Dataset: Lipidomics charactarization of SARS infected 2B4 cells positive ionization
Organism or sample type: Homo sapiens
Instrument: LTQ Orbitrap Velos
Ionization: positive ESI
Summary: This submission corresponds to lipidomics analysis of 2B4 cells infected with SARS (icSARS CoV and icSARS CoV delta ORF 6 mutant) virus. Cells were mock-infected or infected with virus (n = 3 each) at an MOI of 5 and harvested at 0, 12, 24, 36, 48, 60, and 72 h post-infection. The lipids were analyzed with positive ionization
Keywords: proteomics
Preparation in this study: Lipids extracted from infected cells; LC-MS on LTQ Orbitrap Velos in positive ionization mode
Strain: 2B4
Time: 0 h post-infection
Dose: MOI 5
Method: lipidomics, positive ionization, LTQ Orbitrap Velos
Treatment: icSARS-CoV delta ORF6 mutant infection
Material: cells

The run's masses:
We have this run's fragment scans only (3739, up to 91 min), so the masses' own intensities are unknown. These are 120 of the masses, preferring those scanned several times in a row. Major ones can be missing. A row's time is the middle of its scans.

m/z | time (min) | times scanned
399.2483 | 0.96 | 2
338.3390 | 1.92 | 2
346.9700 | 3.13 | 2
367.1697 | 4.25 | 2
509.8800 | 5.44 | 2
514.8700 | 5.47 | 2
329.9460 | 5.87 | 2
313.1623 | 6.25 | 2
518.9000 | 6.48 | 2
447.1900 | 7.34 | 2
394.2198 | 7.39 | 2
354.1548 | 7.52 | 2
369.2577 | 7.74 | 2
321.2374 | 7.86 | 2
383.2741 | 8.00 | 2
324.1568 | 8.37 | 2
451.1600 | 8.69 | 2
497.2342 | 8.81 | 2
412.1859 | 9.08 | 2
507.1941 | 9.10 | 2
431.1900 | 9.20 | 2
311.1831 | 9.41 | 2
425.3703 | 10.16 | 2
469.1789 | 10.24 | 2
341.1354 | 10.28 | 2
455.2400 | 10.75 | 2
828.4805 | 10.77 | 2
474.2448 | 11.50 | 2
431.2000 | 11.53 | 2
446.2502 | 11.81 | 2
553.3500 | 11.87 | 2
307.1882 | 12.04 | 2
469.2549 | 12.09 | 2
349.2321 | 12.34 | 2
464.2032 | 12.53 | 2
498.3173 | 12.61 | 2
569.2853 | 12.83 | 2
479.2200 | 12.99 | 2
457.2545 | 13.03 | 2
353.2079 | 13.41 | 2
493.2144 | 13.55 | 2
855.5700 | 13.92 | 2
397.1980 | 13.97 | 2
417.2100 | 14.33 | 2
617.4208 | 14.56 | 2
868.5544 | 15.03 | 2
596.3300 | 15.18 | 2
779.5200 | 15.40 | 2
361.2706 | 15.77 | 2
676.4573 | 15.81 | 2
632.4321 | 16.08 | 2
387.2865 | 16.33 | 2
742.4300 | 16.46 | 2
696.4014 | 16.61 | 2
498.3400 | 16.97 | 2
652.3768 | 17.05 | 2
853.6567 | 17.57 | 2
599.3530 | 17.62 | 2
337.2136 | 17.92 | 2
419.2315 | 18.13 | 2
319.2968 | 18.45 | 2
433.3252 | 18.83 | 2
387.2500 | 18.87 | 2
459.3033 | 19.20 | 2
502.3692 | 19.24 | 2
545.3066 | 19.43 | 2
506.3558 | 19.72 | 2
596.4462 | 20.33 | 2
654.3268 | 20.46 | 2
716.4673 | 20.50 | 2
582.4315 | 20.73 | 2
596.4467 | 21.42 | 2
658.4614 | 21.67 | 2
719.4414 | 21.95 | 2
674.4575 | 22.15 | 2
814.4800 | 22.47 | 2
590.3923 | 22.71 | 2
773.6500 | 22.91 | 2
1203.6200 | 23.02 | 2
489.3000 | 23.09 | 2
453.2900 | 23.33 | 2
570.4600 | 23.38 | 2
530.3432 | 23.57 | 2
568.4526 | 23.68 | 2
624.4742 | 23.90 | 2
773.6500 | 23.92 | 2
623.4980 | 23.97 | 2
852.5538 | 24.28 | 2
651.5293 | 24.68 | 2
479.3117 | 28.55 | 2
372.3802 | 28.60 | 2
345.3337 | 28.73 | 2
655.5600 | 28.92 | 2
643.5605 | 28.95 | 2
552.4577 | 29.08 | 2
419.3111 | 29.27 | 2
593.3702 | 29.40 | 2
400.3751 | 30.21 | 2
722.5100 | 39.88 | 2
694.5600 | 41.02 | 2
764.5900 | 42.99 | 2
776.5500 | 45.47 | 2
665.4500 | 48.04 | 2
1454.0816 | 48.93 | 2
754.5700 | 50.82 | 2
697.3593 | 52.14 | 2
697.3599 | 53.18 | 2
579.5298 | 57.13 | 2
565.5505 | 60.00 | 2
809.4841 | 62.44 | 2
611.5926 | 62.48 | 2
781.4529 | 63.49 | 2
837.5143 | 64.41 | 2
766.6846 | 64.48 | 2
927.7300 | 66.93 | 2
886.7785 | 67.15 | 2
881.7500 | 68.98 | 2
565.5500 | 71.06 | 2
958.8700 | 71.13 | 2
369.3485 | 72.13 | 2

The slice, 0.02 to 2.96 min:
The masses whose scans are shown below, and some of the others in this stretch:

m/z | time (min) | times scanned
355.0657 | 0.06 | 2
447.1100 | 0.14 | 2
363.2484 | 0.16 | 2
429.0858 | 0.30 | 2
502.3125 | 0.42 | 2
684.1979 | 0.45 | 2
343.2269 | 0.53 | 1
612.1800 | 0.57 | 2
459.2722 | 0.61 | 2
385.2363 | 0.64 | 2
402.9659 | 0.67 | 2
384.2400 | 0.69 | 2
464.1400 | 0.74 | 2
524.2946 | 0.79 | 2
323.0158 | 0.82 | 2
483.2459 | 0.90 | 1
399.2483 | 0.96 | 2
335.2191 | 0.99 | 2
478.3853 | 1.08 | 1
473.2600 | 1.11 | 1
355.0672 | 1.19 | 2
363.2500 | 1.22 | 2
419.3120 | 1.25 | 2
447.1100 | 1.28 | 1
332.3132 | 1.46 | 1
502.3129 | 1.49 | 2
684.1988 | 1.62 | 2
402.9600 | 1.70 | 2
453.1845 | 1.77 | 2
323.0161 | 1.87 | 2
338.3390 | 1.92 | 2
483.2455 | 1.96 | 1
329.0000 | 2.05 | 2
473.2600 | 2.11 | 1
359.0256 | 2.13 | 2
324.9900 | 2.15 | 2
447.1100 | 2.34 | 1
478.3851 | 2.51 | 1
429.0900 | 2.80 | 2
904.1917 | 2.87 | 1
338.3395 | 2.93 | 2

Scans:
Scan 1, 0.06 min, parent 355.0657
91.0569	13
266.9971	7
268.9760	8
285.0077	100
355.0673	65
Likely siloxane background ion.

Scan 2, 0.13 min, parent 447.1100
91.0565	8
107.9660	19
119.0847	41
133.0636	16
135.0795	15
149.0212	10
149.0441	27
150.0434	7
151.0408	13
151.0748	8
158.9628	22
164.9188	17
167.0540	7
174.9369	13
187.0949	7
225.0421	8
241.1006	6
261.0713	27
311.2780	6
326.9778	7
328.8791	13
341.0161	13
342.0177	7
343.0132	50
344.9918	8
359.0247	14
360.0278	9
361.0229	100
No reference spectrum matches. No confident formula. Small ions: 151.0748 C9H11O2+, 135.0795 C9H11O+, 119.0847 C9H11+.

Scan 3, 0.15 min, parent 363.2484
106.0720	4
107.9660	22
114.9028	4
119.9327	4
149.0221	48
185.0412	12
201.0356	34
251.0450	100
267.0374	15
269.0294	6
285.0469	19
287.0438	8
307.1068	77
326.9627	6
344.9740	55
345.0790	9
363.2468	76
Best ion formula, uncertain: C22H35O4+.

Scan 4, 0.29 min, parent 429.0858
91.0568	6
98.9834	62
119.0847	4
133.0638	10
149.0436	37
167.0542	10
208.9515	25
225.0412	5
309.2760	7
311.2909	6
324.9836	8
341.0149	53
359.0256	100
Likely siloxane background ion.

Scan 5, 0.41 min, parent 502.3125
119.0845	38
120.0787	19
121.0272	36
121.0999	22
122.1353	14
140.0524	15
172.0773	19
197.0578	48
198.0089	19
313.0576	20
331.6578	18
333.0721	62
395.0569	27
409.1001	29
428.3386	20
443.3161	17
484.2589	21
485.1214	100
Best ion formula, uncertain: C29H44NO6+. This scan alone may not settle the call.

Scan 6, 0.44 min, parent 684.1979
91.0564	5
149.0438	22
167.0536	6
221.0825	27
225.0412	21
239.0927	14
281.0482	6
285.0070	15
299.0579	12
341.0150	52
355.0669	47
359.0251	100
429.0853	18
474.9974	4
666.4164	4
Likely siloxane background ion.

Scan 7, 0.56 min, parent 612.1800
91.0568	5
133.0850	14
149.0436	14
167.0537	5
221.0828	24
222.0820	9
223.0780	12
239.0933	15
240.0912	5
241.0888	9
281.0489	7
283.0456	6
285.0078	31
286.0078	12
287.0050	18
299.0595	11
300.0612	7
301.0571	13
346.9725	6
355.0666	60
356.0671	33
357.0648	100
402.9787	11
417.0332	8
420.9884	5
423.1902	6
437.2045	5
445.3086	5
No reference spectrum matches. No confident formula. Small ions: 149.0436 C5H9O5+, 133.0850 C6H13O3+.

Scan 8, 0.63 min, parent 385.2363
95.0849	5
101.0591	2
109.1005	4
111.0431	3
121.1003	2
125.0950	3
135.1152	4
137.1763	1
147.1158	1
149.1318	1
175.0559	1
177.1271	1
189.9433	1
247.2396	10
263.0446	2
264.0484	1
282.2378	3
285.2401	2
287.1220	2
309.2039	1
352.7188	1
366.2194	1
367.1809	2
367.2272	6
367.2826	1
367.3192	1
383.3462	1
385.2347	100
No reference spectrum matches. Tentative formulas, best first: C21H37O4S+ 0.10. Mass differences fit H2O to 367.2272. Small ions: 149.1318 C11H17+, 147.1158 C11H15+, 135.1152 C10H15+, 125.0950 C8H13O+, 121.1003 C9H13+, 111.0431 C6H7O2+, 109.1005 C8H13+, 101.0591 C5H9O2+, 95.0849 C7H11+.

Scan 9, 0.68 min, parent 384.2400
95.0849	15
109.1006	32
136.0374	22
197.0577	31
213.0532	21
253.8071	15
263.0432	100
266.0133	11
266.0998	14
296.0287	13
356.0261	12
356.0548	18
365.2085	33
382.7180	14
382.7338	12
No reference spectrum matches. No confident formula. Small ions: 109.1006 C8H13+, 95.0849 C7H11+.

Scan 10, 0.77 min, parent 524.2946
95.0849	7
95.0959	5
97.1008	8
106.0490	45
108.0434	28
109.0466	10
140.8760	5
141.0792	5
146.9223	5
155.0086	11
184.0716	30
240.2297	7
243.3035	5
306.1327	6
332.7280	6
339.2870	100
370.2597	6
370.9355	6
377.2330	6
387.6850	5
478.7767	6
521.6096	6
[M+H]+ of LPS 18:1, C24H46NO9P.
Peaks: 95.0849 C7H11+; 97.1008 C7H13+; 106.0490 C3H8NO3+; 108.0434 C6H6NO+; 155.0086 C3H8O5P+; 184.0716 C5H15NO4P+; 240.2297 C15H30NO+; 339.2870 C21H39O3+

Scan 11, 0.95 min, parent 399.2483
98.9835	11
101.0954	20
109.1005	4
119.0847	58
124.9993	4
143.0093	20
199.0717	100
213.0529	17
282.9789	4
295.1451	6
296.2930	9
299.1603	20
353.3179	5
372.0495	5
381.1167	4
[M+H]+ of C18H39O7P; best candidate, uncertain: Tri(butoxyethyl)phosphate, CCCCOCCOP(=O)(OCCOCCCC)OCCOCCCC. Class: Organic phosphoric acids and derivatives.
Ranked candidates for C18H39O7P [M+H]+: Tri(butoxyethyl)phosphate, CCCCOCCOP(=O)(OCCOCCCC)OCCOCCCC (0.61); tris[1-(2-methylpropoxy)ethyl] phosphate, CC(C)COC(C)OP(=O)(OC(C)OCC(C)C)OC(C)OCC(C)C (0.05); tris[2-(2-methylpropoxy)ethyl] phosphate, CC(C)COCCOP(=O)(OCCOCC(C)C)OCCOCC(C)C (0.03); something else (0.31)
Peaks: 98.9835 H4O4P+; 101.0954 C6H13O+; 109.1005 C8H13+; 119.0847 C9H11+; 124.9993 C2H6O4P+; 143.0093 C2H8O5P+; 199.0717 C6H16O5P+; 299.1603 C12H28O6P+

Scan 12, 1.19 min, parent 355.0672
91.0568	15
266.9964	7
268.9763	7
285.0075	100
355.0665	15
Likely siloxane background ion.

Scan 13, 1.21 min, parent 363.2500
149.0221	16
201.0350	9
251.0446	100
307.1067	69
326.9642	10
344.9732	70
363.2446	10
Best ion formula, uncertain: C22H35O4+. Some main peaks are unassigned, so the spectrum may be mixed.

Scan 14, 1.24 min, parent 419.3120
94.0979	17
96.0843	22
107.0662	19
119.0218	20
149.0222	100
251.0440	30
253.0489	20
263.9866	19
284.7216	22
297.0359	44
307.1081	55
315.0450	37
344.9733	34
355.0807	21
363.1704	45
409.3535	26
C26H43O4+; most likely C26H42O4 as [M+H]+. No structure assigned.

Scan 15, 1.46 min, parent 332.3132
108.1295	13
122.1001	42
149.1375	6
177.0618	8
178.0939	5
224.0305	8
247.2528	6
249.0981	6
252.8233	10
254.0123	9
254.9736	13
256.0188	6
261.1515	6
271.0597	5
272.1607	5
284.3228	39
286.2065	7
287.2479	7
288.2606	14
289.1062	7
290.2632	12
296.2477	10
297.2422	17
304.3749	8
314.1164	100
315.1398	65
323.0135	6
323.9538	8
Best ion formula, uncertain: C19H42NO3+. Some main peaks are unassigned, so the spectrum may be mixed.

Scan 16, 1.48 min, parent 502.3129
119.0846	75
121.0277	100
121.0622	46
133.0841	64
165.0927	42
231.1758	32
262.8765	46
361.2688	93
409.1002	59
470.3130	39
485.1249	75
Best ion formula, uncertain: C29H44NO6+. This scan alone may not settle the call.

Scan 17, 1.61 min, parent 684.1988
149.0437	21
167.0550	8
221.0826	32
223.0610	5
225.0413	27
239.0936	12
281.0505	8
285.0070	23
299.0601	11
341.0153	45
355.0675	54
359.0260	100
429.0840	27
Likely siloxane background ion.

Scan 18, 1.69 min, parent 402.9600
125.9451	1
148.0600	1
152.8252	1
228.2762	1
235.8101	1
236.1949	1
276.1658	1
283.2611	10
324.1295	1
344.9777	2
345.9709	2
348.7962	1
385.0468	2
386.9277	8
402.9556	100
Likely inorganic or metal-containing ion.

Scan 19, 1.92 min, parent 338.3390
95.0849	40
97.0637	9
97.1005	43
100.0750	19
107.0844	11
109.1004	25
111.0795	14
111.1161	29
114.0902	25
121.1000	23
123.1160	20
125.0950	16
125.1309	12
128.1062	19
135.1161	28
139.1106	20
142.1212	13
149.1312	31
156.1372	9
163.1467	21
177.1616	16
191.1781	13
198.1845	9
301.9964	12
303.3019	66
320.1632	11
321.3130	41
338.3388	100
Probably FA 22:1 amide, C22H43NO, as [M+H]+.
Peaks: 95.0849 C7H11+; 97.0637 C6H9O+; 97.1005 C7H13+; 100.0750 C5H10NO+; 107.0844 C8H11+; 109.1004 C8H13+; 111.0795 C7H11O+; 111.1161 C8H15+; 114.0902 C6H12NO+; 121.1000 C9H13+; 123.1160 C9H15+; 125.0950 C8H13O+; 125.1309 C9H17+; 128.1062 C7H14NO+; 135.1161 C10H15+; 139.1106 C9H15O+; 142.1212 C8H16NO+; 149.1312 C11H17+; 156.1372 C9H18NO+; 163.1467 C12H19+; 177.1616 C13H21+; 198.1845 C12H24NO+; 303.3019 C22H39+; 321.3130 C22H41O+; 338.3388 precursor

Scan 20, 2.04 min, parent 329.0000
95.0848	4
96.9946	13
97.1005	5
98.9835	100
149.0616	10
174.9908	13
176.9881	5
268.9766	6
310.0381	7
[M+K]+ of C10H14N2O4S2; a weak lead is sultiame, NS(=O)(=O)c1ccc(N2CCCCS2(=O)=O)cc1 or something close to it.
Ranked candidates for C10H14N2O4S2 [M+K]+: sultiame, NS(=O)(=O)c1ccc(N2CCCCS2(=O)=O)cc1 (0.43); something else (0.57)
Peaks: 95.0848 C7H11+; 96.9946 CH5O3S+; 97.1005 C7H13+; 98.9835 C2H4KO2+; 149.0616 C6H13O2S+

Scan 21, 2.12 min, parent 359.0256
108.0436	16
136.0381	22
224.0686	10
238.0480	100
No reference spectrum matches. Tentative formulas, best first: C14H16ClN2O3S2+ 0.17. Small ions: 108.0436 C6H6NO+.

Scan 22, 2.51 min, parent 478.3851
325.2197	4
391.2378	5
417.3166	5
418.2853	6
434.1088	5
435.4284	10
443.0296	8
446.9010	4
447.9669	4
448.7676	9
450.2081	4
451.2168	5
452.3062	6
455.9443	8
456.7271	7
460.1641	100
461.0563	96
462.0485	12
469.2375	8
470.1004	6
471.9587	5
Best ion formula, uncertain: C29H52NO4+. Some main peaks are unassigned, so the spectrum may be mixed.

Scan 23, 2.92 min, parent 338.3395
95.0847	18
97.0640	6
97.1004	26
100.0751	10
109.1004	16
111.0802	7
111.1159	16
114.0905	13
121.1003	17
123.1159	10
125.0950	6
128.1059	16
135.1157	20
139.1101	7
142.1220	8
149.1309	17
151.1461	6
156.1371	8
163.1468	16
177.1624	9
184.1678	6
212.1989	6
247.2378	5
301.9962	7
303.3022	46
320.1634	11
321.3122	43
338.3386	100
C22H44NO+; most likely C22H43NO as [M+H]+. No structure assigned.
Peaks: 95.0847 C7H11+; 97.0640 C6H9O+; 97.1004 C7H13+; 100.0751 C5H10NO+; 109.1004 C8H13+; 111.0802 C7H11O+; 111.1159 C8H15+; 114.0905 C6H12NO+; 121.1003 C9H13+; 123.1159 C9H15+; 125.0950 C8H13O+; 128.1059 C7H14NO+; 135.1157 C10H15+; 139.1101 C9H15O+; 142.1220 C8H16NO+; 149.1309 C11H17+; 151.1461 C11H19+; 156.1371 C9H18NO+; 163.1468 C12H19+; 177.1624 C13H21+; 184.1678 C11H22NO+; 212.1989 C13H26NO+; 303.3022 C22H39+; 321.3122 C22H41O+; 338.3386 precursor

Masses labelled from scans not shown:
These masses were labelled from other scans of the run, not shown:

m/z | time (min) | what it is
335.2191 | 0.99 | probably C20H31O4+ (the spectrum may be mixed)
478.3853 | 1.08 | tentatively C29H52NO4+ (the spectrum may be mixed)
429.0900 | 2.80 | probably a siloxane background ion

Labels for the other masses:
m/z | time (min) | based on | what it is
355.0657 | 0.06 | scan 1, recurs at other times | probably a siloxane background ion (perhaps background, or a peak's tail)
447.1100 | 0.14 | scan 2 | unknown
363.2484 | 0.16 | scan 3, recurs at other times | tentatively C22H35O4+ (perhaps background, or a peak's tail)
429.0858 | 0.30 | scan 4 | probably a siloxane background ion
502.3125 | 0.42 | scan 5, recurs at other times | tentatively C29H44NO6+ (perhaps background, or a peak's tail)
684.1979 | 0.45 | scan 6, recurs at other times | probably a siloxane background ion (perhaps background, or a peak's tail)
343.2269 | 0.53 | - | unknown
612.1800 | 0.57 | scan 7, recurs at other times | unknown (perhaps background, or a peak's tail)
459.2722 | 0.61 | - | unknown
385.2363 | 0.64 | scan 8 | unknown
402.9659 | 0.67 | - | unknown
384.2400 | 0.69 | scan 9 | unknown
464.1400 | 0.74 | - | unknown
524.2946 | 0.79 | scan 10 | LPS 18:1, C24H46NO9P [M+H]+
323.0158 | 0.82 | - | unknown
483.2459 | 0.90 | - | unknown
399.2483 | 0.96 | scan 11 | tentatively Tri(butoxyethyl)phosphate, C18H39O7P [M+H]+, usually a lab contaminant
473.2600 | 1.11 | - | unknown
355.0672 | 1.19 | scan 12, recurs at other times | probably a siloxane background ion (perhaps background, or a peak's tail)
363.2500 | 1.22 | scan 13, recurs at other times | tentatively C22H35O4+ (the spectrum may be mixed) (perhaps background, or a peak's tail)
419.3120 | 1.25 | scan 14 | probably C26H42O4 [M+H]+
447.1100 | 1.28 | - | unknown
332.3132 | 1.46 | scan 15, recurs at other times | tentatively C19H42NO3+ (the spectrum may be mixed) (perhaps background, or a peak's tail)
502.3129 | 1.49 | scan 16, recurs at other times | tentatively C29H44NO6+ (perhaps background, or a peak's tail)
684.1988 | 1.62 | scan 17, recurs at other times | probably a siloxane background ion (perhaps background, or a peak's tail)
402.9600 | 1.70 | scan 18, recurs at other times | probably an inorganic or metal-containing ion (perhaps background, or a peak's tail)
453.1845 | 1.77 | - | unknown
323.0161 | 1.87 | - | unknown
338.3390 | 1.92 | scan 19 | likely FA 22:1 amide, C22H43NO [M+H]+, usually a lab contaminant
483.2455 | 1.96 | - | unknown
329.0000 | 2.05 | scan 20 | tentatively sultiame or an isomer, C10H14N2O4S2 [M+K]+
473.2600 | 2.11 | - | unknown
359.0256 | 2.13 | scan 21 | unknown
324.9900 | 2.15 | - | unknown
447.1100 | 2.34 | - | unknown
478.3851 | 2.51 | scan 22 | tentatively C29H52NO4+ (the spectrum may be mixed)
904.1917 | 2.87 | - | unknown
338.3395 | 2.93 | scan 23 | probably C22H43NO [M+H]+